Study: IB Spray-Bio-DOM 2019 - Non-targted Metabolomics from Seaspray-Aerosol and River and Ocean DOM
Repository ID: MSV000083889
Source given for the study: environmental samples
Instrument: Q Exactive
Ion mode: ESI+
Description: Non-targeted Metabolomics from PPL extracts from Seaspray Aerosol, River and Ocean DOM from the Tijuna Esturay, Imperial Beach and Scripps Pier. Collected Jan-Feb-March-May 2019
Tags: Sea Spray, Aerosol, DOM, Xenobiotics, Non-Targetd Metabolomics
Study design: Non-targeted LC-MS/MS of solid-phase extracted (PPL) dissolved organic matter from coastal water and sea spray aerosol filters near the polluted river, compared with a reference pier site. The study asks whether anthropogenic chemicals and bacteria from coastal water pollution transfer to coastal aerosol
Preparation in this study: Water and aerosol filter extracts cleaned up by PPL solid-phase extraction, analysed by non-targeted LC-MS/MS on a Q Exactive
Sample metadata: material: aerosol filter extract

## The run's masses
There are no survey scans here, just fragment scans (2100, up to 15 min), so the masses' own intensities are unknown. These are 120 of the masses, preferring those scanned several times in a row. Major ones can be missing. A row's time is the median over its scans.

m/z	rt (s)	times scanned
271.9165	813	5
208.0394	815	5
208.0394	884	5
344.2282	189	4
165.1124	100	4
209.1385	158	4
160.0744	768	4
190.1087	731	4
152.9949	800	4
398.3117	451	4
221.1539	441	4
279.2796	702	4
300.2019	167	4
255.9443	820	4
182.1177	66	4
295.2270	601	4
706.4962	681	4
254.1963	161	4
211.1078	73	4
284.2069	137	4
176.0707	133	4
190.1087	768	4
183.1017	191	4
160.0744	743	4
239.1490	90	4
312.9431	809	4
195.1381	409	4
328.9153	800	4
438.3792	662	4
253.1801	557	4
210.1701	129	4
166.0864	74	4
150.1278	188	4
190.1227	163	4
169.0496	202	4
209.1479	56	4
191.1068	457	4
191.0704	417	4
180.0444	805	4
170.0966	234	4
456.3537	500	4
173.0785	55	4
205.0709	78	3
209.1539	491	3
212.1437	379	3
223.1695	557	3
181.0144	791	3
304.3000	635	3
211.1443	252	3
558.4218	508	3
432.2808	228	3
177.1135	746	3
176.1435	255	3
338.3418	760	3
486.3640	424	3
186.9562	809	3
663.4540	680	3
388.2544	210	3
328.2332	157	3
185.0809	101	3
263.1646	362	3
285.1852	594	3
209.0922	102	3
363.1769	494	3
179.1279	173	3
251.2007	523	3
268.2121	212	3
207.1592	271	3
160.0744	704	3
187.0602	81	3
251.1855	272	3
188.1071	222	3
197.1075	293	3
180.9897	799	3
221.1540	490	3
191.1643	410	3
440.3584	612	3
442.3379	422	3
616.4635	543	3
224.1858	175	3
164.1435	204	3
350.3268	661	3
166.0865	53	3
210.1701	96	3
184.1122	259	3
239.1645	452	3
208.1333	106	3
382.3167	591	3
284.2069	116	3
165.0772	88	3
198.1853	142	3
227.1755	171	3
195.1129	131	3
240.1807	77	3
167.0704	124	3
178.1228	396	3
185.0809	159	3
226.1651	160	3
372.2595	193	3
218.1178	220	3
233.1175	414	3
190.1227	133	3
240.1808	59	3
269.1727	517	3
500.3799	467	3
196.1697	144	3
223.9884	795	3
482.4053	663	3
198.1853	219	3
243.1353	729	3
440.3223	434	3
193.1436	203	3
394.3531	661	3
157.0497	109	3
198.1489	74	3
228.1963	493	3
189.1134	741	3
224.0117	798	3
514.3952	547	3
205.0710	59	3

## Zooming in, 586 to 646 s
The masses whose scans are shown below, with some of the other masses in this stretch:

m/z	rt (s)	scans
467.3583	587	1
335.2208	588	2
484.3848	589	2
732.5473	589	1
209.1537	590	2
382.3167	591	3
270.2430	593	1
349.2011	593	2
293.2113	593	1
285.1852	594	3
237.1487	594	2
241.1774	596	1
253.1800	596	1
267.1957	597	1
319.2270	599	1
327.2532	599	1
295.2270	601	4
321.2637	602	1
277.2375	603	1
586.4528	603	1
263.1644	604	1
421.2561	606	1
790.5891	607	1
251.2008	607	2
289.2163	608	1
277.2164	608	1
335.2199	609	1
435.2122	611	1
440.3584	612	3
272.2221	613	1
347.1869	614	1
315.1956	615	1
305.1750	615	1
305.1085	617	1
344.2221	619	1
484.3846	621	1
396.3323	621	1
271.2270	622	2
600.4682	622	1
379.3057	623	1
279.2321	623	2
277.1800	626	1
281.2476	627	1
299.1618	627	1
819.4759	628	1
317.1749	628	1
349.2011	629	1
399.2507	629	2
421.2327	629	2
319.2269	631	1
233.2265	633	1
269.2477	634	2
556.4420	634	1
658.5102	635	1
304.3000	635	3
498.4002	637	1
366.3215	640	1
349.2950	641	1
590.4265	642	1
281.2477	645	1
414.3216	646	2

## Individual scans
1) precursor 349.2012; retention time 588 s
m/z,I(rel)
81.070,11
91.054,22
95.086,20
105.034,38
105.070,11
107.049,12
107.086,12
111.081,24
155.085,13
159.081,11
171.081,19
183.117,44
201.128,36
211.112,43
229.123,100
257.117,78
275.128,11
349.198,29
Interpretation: Likely formula C20H28O5 ([M+H]+, ion C20H29O5+). Confidence 0.94.
Peak assignments:
349.198 C20H29O5+ precursor
275.128 C16H19O4+
229.123 C15H17O2+
201.128 C14H17O+
183.117 C14H15+
171.081 C12H11O+
159.081 C11H11O+
155.085 C12H11+
111.081 C7H11O+
107.086 C8H11+
107.049 C7H7O+
105.070 C8H9+
105.034 C7H5O+
95.086 C7H11+
91.054 C7H7+
81.070 C6H9+

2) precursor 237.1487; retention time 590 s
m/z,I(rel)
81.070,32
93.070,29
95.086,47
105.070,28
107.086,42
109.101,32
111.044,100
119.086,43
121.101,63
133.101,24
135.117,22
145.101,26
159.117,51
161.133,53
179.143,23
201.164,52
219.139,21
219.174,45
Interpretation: Composition C14H21O3+; not identified further. Confidence 1.00.
Peak assignments:
219.139 C14H19O2+
179.143 C12H19O+
161.133 C12H17+
159.117 C12H15+
145.101 C11H13+
135.117 C10H15+
133.101 C10H13+
119.086 C9H11+
111.044 C6H7O2+
109.101 C8H13+
107.086 C8H11+
105.070 C8H9+
95.086 C7H11+
93.070 C7H9+
81.070 C6H9+

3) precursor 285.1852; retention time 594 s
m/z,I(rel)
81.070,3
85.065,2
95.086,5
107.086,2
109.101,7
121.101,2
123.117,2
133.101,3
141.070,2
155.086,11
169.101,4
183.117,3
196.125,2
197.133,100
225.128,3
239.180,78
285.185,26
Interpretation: Composition C19H25O2+; not identified further. Confidence 1.00.
Peak assignments:
285.185 C19H25O2+ precursor
239.180 C18H23+
197.133 C15H17+
169.101 C13H13+
155.086 C12H11+
109.101 C8H13+
95.086 C7H11+

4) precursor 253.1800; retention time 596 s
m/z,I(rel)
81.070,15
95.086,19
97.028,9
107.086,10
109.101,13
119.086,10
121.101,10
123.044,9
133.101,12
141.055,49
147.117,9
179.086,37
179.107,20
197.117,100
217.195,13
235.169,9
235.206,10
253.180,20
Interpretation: Likely formula C15H24O3 ([M+H]+, ion C15H25O3+). Confidence 0.91.
Peak assignments:
253.180 C15H25O3+ precursor
235.169 C15H23O2+
197.117 C11H17O3+
179.107 C11H15O2+
147.117 C11H15+
141.055 C7H9O3+
133.101 C10H13+
123.044 C7H7O2+
119.086 C9H11+
109.101 C8H13+
107.086 C8H11+
97.028 C5H5O2+
95.086 C7H11+
81.070 C6H9+

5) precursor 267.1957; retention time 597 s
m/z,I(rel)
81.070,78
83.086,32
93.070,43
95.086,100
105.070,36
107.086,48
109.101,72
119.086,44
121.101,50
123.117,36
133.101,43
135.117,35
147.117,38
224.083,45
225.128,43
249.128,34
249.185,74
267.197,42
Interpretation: Composition C16H27O3+; not identified further. Confidence 0.99.
Peak assignments:
267.197 C16H27O3+ precursor
249.185 C16H25O2+
147.117 C11H15+
135.117 C10H15+
133.101 C10H13+
123.117 C9H15+
119.086 C9H11+
109.101 C8H13+
107.086 C8H11+
105.070 C8H9+
95.086 C7H11+
93.070 C7H9+
83.086 C6H11+
81.070 C6H9+

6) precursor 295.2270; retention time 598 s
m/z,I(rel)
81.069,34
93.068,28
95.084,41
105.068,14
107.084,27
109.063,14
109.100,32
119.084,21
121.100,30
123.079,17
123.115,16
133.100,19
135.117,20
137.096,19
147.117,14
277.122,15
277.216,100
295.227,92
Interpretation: Composition C18H31O3+; not identified further. A better scan would help confirm this.

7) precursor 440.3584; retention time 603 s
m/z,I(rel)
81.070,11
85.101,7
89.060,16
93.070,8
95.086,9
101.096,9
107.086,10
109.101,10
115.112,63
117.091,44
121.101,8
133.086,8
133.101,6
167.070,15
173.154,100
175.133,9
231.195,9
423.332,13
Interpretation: Likely formula C22H46O7 ([M+NH4]+, ion C22H50NO7+). Confidence 0.98.
Possible structures for C22H46O7 [M+NH4]+ (probability):
CCCCOCC(C)OCC(C)OCC(C)OCC(C)OCC(C)OCC(C)O: 0.24
CCCCOC(C)COC(C)COC(C)COC(C)COC(C)COC(C)CO: 0.07
not listed: 0.69
Peak assignments:
423.332 C22H47O7+
231.195 C13H27O3+
175.133 C9H19O3+
173.154 C10H21O2+
167.070 C9H11O3+
133.101 C10H13+
133.086 C6H13O3+
117.091 C6H13O2+
115.112 C7H15O+
109.101 C8H13+
107.086 C8H11+
101.096 C6H13O+
95.086 C7H11+
93.070 C7H9+
89.060 C4H9O2+
85.101 C6H13+
81.070 C6H9+

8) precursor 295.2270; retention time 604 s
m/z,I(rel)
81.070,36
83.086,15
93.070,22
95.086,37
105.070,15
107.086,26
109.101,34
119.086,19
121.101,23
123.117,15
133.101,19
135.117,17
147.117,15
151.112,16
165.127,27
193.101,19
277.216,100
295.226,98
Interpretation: Composition C18H31O3+; not identified further. Confidence 1.00.
Peak assignments:
295.226 C18H31O3+ precursor
277.216 C18H29O2+
165.127 C11H17O+
151.112 C10H15O+
147.117 C11H15+
135.117 C10H15+
133.101 C10H13+
123.117 C9H15+
119.086 C9H11+
109.101 C8H13+
107.086 C8H11+
105.070 C8H9+
95.086 C7H11+
93.070 C7H9+
83.086 C6H11+
81.070 C6H9+

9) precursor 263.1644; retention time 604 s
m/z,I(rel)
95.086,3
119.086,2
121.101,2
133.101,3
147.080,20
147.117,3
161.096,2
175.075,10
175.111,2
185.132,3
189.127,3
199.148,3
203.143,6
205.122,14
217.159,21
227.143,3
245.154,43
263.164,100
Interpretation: Likely formula C16H22O3 ([M+H]+, ion C16H23O3+). Confidence 0.94.
Peak assignments:
263.164 C16H23O3+ precursor
245.154 C16H21O2+
227.143 C16H19O+
217.159 C15H21O+
205.122 C13H17O2+
203.143 C14H19O+
199.148 C15H19+
189.127 C13H17O+
185.132 C14H17+
175.111 C12H15O+
175.075 C11H11O2+
161.096 C11H13O+
147.117 C11H15+
147.080 C10H11O+
133.101 C10H13+
119.086 C9H11+
95.086 C7H11+

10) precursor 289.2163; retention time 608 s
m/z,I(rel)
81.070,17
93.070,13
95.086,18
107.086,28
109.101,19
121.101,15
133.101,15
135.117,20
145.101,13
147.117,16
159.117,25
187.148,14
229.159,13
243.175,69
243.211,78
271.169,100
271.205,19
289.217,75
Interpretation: Composition C19H29O2+; not identified further. Confidence 1.00.
Peak assignments:
289.217 C19H29O2+ precursor
271.205 C19H27O+
243.211 C18H27+
243.175 C17H23O+
229.159 C16H21O+
187.148 C14H19+
159.117 C12H15+
147.117 C11H15+
145.101 C11H13+
135.117 C10H15+
133.101 C10H13+
109.101 C8H13+
107.086 C8H11+
95.086 C7H11+
93.070 C7H9+
81.070 C6H9+

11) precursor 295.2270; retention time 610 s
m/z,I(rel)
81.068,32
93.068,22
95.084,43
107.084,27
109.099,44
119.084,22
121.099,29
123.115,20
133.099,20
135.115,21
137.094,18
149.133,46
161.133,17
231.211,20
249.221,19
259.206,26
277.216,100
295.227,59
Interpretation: Composition C18H31O3+; not identified further. A better scan would help confirm this.

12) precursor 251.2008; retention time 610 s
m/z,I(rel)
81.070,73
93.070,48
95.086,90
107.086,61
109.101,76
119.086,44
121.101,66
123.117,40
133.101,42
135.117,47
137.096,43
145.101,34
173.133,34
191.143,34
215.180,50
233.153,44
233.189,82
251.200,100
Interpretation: Composition C16H27O2+; not identified further. Confidence 1.00.
Peak assignments:
251.200 C16H27O2+ precursor
233.189 C16H25O+
215.180 C16H23+
191.143 C13H19O+
173.133 C13H17+
137.096 C9H13O+
135.117 C10H15+
133.101 C10H13+
123.117 C9H15+
119.086 C9H11+
109.101 C8H13+
107.086 C8H11+
95.086 C7H11+
93.070 C7H9+
81.070 C6H9+

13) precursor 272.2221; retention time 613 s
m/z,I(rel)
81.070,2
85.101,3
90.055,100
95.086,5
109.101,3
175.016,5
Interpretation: Likely 2-(dodecanoylamino)propanoic acid, CCCCCCCCCCCC(=O)NC(C)C(=O)O or a close isomer (C15H29NO3, [M+H]+). Confidence 0.83.
Possible structures for C15H29NO3 [M+H]+ (probability):
2-(dodecanoylamino)propanoic acid, CCCCCCCCCCCC(=O)NC(C)C(=O)O: 0.41
N-Dodecanoyl-N-methylglycine, CCCCCCCCCCCC(=O)N(C)CC(=O)O: 0.17
not listed: 0.42
Peak assignments:
95.086 C7H11+
90.055 C3H8NO2+

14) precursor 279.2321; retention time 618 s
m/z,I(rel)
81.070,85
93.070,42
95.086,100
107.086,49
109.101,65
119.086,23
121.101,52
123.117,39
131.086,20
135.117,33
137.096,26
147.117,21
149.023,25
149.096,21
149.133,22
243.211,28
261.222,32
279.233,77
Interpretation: Composition C18H31O2+; not identified further. Confidence 1.00. Class: Fatty Acyls.
Peak assignments:
279.233 C18H31O2+ precursor
261.222 C18H29O+
243.211 C18H27+
149.133 C11H17+
149.096 C10H13O+
147.117 C11H15+
137.096 C9H13O+
135.117 C10H15+
131.086 C10H11+
123.117 C9H15+
119.086 C9H11+
109.101 C8H13+
107.086 C8H11+
95.086 C7H11+
93.070 C7H9+
81.070 C6H9+

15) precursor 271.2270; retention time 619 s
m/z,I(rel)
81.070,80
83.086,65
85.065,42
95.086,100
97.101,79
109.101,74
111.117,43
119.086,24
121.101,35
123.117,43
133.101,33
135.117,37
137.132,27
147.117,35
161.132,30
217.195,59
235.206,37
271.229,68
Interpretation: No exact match. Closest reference: 12-Hydroxy lauric acid, O=C(O)CCCCCCCCCCCO ([M+H]+ 217.1798), shifted by +54.0470 (+C4H6). So [M+H]+ of C16H30O3. The scaffold is a hypothesis.
Peak assignments:
271.229 C16H31O3+ precursor
235.206 C16H27O+
217.195 C16H25+
147.117 C11H15+
137.132 C10H17+
135.117 C10H15+
133.101 C10H13+
123.117 C9H15+
111.117 C8H15+
109.101 C8H13+
97.101 C7H13+
95.086 C7H11+
85.065 C5H9O+
83.086 C6H11+
81.070 C6H9+

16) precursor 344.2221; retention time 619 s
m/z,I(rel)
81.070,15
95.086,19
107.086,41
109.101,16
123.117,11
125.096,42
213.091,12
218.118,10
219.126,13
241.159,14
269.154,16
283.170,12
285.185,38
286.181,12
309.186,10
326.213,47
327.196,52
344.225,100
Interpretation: Neutral losses: NH3 to 327.196, H2O to 326.213, H2O + NH3 to 309.186. Small ions: 125.096 C8H13O+, 123.117 C9H15+, 109.101 C8H13+, 107.086 C8H11+, 95.086 C7H11+, 81.070 C6H9+. Formula: undetermined. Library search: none.

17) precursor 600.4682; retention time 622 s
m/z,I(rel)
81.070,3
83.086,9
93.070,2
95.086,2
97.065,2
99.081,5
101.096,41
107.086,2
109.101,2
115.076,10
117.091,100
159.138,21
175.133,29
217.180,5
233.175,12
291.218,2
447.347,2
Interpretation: Likely formula C30H62O10 ([M+NH4]+, ion C30H66NO10+). Confidence 0.94. Class: Organooxygen compounds.
Possible structures for C30H62O10 [M+NH4]+ (probability):
CC(O)COC(C)COC(C)COC(C)COC(C)COC(C)COC(C)COC(C)COC(C)COC(C)C (in silico): 0.12
not listed: 0.88
Peak assignments:
233.175 C12H25O4+
217.180 C12H25O3+
175.133 C9H19O3+
159.138 C9H19O2+
117.091 C6H13O2+
115.076 C6H11O2+
101.096 C6H13O+
99.081 C6H11O+
83.086 C6H11+

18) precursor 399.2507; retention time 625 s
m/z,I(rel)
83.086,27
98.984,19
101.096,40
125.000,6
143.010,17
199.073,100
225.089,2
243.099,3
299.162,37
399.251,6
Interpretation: [M+H]+, C18H39O7P, C(COP(=O)(OCCOCCCC)OCCOCCCC)OCCCC, Tri(butoxyethyl)phosphate [level 2] A positional isomer or stereoisomer could give the same spectrum.
Peak assignments:
399.251 C18H40O7P+ precursor
299.162 C12H28O6P+ (piece *OP(=O)(OCCOCCCC)OCCOCCCC)
243.099 C8H20O6P+
225.089 C8H18O5P+
199.073 C6H16O5P+
143.010 C2H8O5P+
125.000 C2H6O4P+
101.096 C6H13O+ (piece *CCOCCCC)
98.984 H4O4P+
83.086 C6H11+

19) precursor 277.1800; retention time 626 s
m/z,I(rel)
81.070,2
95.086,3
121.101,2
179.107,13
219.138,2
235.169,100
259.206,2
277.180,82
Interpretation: Composition C17H25O3+; not identified further. Confidence 0.99.
Peak assignments:
277.180 C17H25O3+ precursor
235.169 C15H23O2+
179.107 C11H15O2+

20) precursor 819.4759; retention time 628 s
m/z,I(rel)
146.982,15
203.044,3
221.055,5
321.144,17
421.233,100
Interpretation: Comes out with scan 18, and together they fit one molecule, C18H39O7P, as [M+H]+ there and [2M+Na]+ here. That would make the ion C36H78NaO14P2+.
Peak assignments:
421.233 C18H39NaO7P+
321.144 C12H27NaO6P+
221.055 C6H15NaO5P+

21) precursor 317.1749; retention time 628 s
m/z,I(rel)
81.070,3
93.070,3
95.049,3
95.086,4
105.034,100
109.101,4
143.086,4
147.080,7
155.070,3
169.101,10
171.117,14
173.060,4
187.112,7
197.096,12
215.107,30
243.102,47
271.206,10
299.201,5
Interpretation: Composition C19H25O4+; not identified further. Confidence 0.99.
Peak assignments:
243.102 C15H15O3+
215.107 C14H15O2+
197.096 C14H13O+
187.112 C13H15O+
171.117 C13H15+
169.101 C13H13+
147.080 C10H11O+
143.086 C11H11+
105.034 C7H5O+

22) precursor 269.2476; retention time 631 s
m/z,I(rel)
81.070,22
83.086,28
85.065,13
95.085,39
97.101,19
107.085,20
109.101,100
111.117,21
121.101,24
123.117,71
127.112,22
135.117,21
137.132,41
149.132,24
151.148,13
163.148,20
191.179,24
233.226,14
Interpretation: Likely formula C17H32O2 ([M+H]+, ion C17H33O2+). Confidence 0.83.
Peak assignments:
233.226 C17H29+
191.179 C14H23+
151.148 C11H19+
137.132 C10H17+
135.117 C10H15+
127.112 C8H15O+
123.117 C9H15+
111.117 C8H15+
109.101 C8H13+
107.085 C8H11+
97.101 C7H13+
95.085 C7H11+
85.065 C5H9O+
83.086 C6H11+
81.070 C6H9+

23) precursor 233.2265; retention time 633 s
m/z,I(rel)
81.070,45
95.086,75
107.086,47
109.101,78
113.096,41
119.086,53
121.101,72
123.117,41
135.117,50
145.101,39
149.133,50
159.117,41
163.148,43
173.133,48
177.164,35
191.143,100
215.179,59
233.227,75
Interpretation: Comes out with scan 22, and together they fit one molecule, C17H32O2, as [M+H]+ there and [M+H-2H2O]+ here. So this ion is probably C17H29+.
Peak assignments:
233.227 C17H29+ precursor
177.164 C13H21+
163.148 C12H19+
149.133 C11H17+
135.117 C10H15+
123.117 C9H15+
119.086 C9H11+
109.101 C8H13+
107.086 C8H11+
95.086 C7H11+
81.070 C6H9+

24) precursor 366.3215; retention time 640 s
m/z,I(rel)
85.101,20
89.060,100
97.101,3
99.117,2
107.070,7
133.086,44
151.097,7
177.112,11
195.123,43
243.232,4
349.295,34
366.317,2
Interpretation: Likely formula C19H40O5 ([M+NH4]+, ion C19H44NO5+). Confidence 0.99.
Possible structures for C19H40O5 [M+NH4]+ (probability):
2-[2-[2-(2-undecoxyethoxy)ethoxy]ethoxy]ethanol, CCCCCCCCCCCOCCOCCOCCOCCO: 0.49
not listed: 0.51
Peak assignments:
349.295 C19H41O5+
195.123 C8H19O5+
151.097 C6H15O4+
107.070 C4H11O3+
85.101 C6H13+

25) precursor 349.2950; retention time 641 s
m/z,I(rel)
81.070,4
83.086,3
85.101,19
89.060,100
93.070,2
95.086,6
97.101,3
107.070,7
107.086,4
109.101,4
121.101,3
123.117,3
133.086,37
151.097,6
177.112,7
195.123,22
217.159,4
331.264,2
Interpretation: Comes out with scan 24, and together they fit one molecule, C19H40O5, as [M+NH4]+ there and [M+H]+ here. Tentatively 2-[2-[2-(2-undecoxyethoxy)ethoxy]ethoxy]ethanol, CCCCCCCCCCCOCCOCCOCCOCCO or a related isomer (C19H40O5, [M+H]+). Confidence 0.55.
Peak assignments:
195.123 C8H19O5+
151.097 C6H15O4+
109.101 C8H13+
107.070 C4H11O3+
95.086 C7H11+
85.101 C6H13+

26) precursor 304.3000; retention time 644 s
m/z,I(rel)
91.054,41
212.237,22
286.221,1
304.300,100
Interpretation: Composition C21H38N+; not identified further. Confidence 1.00. Class: Benzene and substituted derivatives.
Peak assignments:
304.300 C21H38N+ precursor
212.237 C14H30N+
91.054 C7H7+

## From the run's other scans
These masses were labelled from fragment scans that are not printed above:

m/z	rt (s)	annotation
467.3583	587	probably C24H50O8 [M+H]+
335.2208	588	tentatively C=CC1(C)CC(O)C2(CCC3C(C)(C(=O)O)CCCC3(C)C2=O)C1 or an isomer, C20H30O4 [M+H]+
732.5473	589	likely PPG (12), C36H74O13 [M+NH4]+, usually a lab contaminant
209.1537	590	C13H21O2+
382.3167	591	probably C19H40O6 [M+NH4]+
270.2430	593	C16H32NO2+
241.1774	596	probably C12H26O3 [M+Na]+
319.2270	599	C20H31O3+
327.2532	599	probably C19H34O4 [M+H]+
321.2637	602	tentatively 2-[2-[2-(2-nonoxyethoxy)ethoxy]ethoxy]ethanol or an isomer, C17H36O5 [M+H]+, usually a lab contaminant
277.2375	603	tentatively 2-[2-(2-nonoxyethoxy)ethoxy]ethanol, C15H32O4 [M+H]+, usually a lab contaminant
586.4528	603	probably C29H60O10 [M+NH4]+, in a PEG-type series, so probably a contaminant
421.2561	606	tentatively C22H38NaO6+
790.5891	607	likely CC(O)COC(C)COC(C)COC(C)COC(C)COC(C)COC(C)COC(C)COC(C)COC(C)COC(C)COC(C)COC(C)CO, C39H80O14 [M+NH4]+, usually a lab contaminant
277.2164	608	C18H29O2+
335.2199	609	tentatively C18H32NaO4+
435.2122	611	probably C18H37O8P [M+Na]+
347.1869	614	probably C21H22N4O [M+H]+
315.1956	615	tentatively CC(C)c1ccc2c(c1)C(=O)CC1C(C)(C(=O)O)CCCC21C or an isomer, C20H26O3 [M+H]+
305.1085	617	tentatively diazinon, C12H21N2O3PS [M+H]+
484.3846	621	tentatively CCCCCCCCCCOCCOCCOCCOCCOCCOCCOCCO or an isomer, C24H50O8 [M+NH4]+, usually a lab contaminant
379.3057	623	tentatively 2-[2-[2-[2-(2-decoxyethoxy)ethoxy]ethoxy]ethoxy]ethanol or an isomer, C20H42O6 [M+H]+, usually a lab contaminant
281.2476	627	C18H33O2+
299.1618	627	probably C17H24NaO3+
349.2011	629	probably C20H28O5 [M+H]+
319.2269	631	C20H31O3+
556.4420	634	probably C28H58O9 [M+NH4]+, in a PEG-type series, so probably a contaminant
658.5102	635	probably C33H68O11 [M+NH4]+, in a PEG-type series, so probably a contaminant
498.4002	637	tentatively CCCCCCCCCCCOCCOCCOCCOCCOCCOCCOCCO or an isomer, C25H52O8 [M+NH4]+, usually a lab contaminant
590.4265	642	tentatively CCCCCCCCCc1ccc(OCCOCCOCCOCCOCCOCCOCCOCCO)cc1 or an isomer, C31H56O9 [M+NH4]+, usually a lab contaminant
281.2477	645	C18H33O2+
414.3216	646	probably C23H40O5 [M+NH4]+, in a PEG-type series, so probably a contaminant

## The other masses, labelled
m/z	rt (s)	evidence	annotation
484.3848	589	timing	probably [M+NH4]+ of the molecule that gives 467.3583 (C24H50O8)
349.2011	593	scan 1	probably C20H28O5 [M+H]+
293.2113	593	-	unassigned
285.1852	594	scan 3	C19H25O2+
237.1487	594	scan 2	C14H21O3+
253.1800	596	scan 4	probably C15H24O3 [M+H]+
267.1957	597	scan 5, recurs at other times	C16H27O3+ (perhaps background, or a peak's tail)
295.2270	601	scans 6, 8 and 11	probably C18H31O3+
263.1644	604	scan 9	probably C16H22O3 [M+H]+
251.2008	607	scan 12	C16H27O2+
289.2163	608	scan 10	C19H29O2+
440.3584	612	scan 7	probably C22H46O7 [M+NH4]+, in a PEG-type series, so probably a contaminant
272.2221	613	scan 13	likely 2-(dodecanoylamino)propanoic acid or an isomer, C15H29NO3 [M+H]+
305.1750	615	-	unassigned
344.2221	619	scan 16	unassigned
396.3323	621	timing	probably [M+NH4]+ of the molecule that gives 379.3057 (C20H42O6), usually a lab contaminant
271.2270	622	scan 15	probably C16H30O3 [M+H]+
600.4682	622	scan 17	probably C30H62O10 [M+NH4]+, in a PEG-type series, so probably a contaminant
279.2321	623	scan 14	C18H31O2+
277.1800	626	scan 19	C17H25O3+
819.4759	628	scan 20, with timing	probably [2M+Na]+ of the molecule that gives 399.2507 (putatively Tri(butoxyethyl)phosphate), usually a lab contaminant
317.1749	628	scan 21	C19H25O4+
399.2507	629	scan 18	putatively Tri(butoxyethyl)phosphate, C18H39O7P [M+H]+, usually a lab contaminant
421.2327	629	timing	probably [M+Na]+ of the molecule that gives 399.2507 (putatively Tri(butoxyethyl)phosphate), usually a lab contaminant
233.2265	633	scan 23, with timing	probably [M+H-2H2O]+ of the molecule that gives 269.2477 (C17H32O2)
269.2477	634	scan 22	probably C17H32O2 [M+H]+
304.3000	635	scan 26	C21H38N+
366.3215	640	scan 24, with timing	probably [M+NH4]+ of the molecule that gives 349.2950 (C19H40O5), usually a lab contaminant
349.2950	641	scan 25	tentatively 2-[2-[2-(2-undecoxyethoxy)ethoxy]ethoxy]ethanol or an isomer, C19H40O5 [M+H]+, usually a lab contaminant

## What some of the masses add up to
- At 587 s, 2 masses probably come from one molecule, C24H50O8: 467.3583 [M+H]+ and 484.3848 [M+NH4]+.
- At 623 s, 2 masses probably come from one molecule, tentatively 2-[2-[2-[2-(2-decoxyethoxy)ethoxy]ethoxy]ethoxy]ethanol or an isomer (C20H42O6), usually a lab contaminant: 379.3057 [M+H]+ and 396.3323 [M+NH4]+.
- At 629 s, 3 masses probably come from one molecule, putatively Tri(butoxyethyl)phosphate (C18H39O7P), usually a lab contaminant: 399.2507 [M+H]+, 421.2327 [M+Na]+ and 819.4759 [2M+Na]+.
- At 634 s, 2 masses probably come from one molecule, C17H32O2: 269.2477 [M+H]+ and 233.2265 [M+H-2H2O]+.
- At 641 s, 2 masses probably come from one molecule, tentatively 2-[2-[2-(2-undecoxyethoxy)ethoxy]ethoxy]ethanol or an isomer (C19H40O5), usually a lab contaminant: 349.2950 [M+H]+ and 366.3215 [M+NH4]+.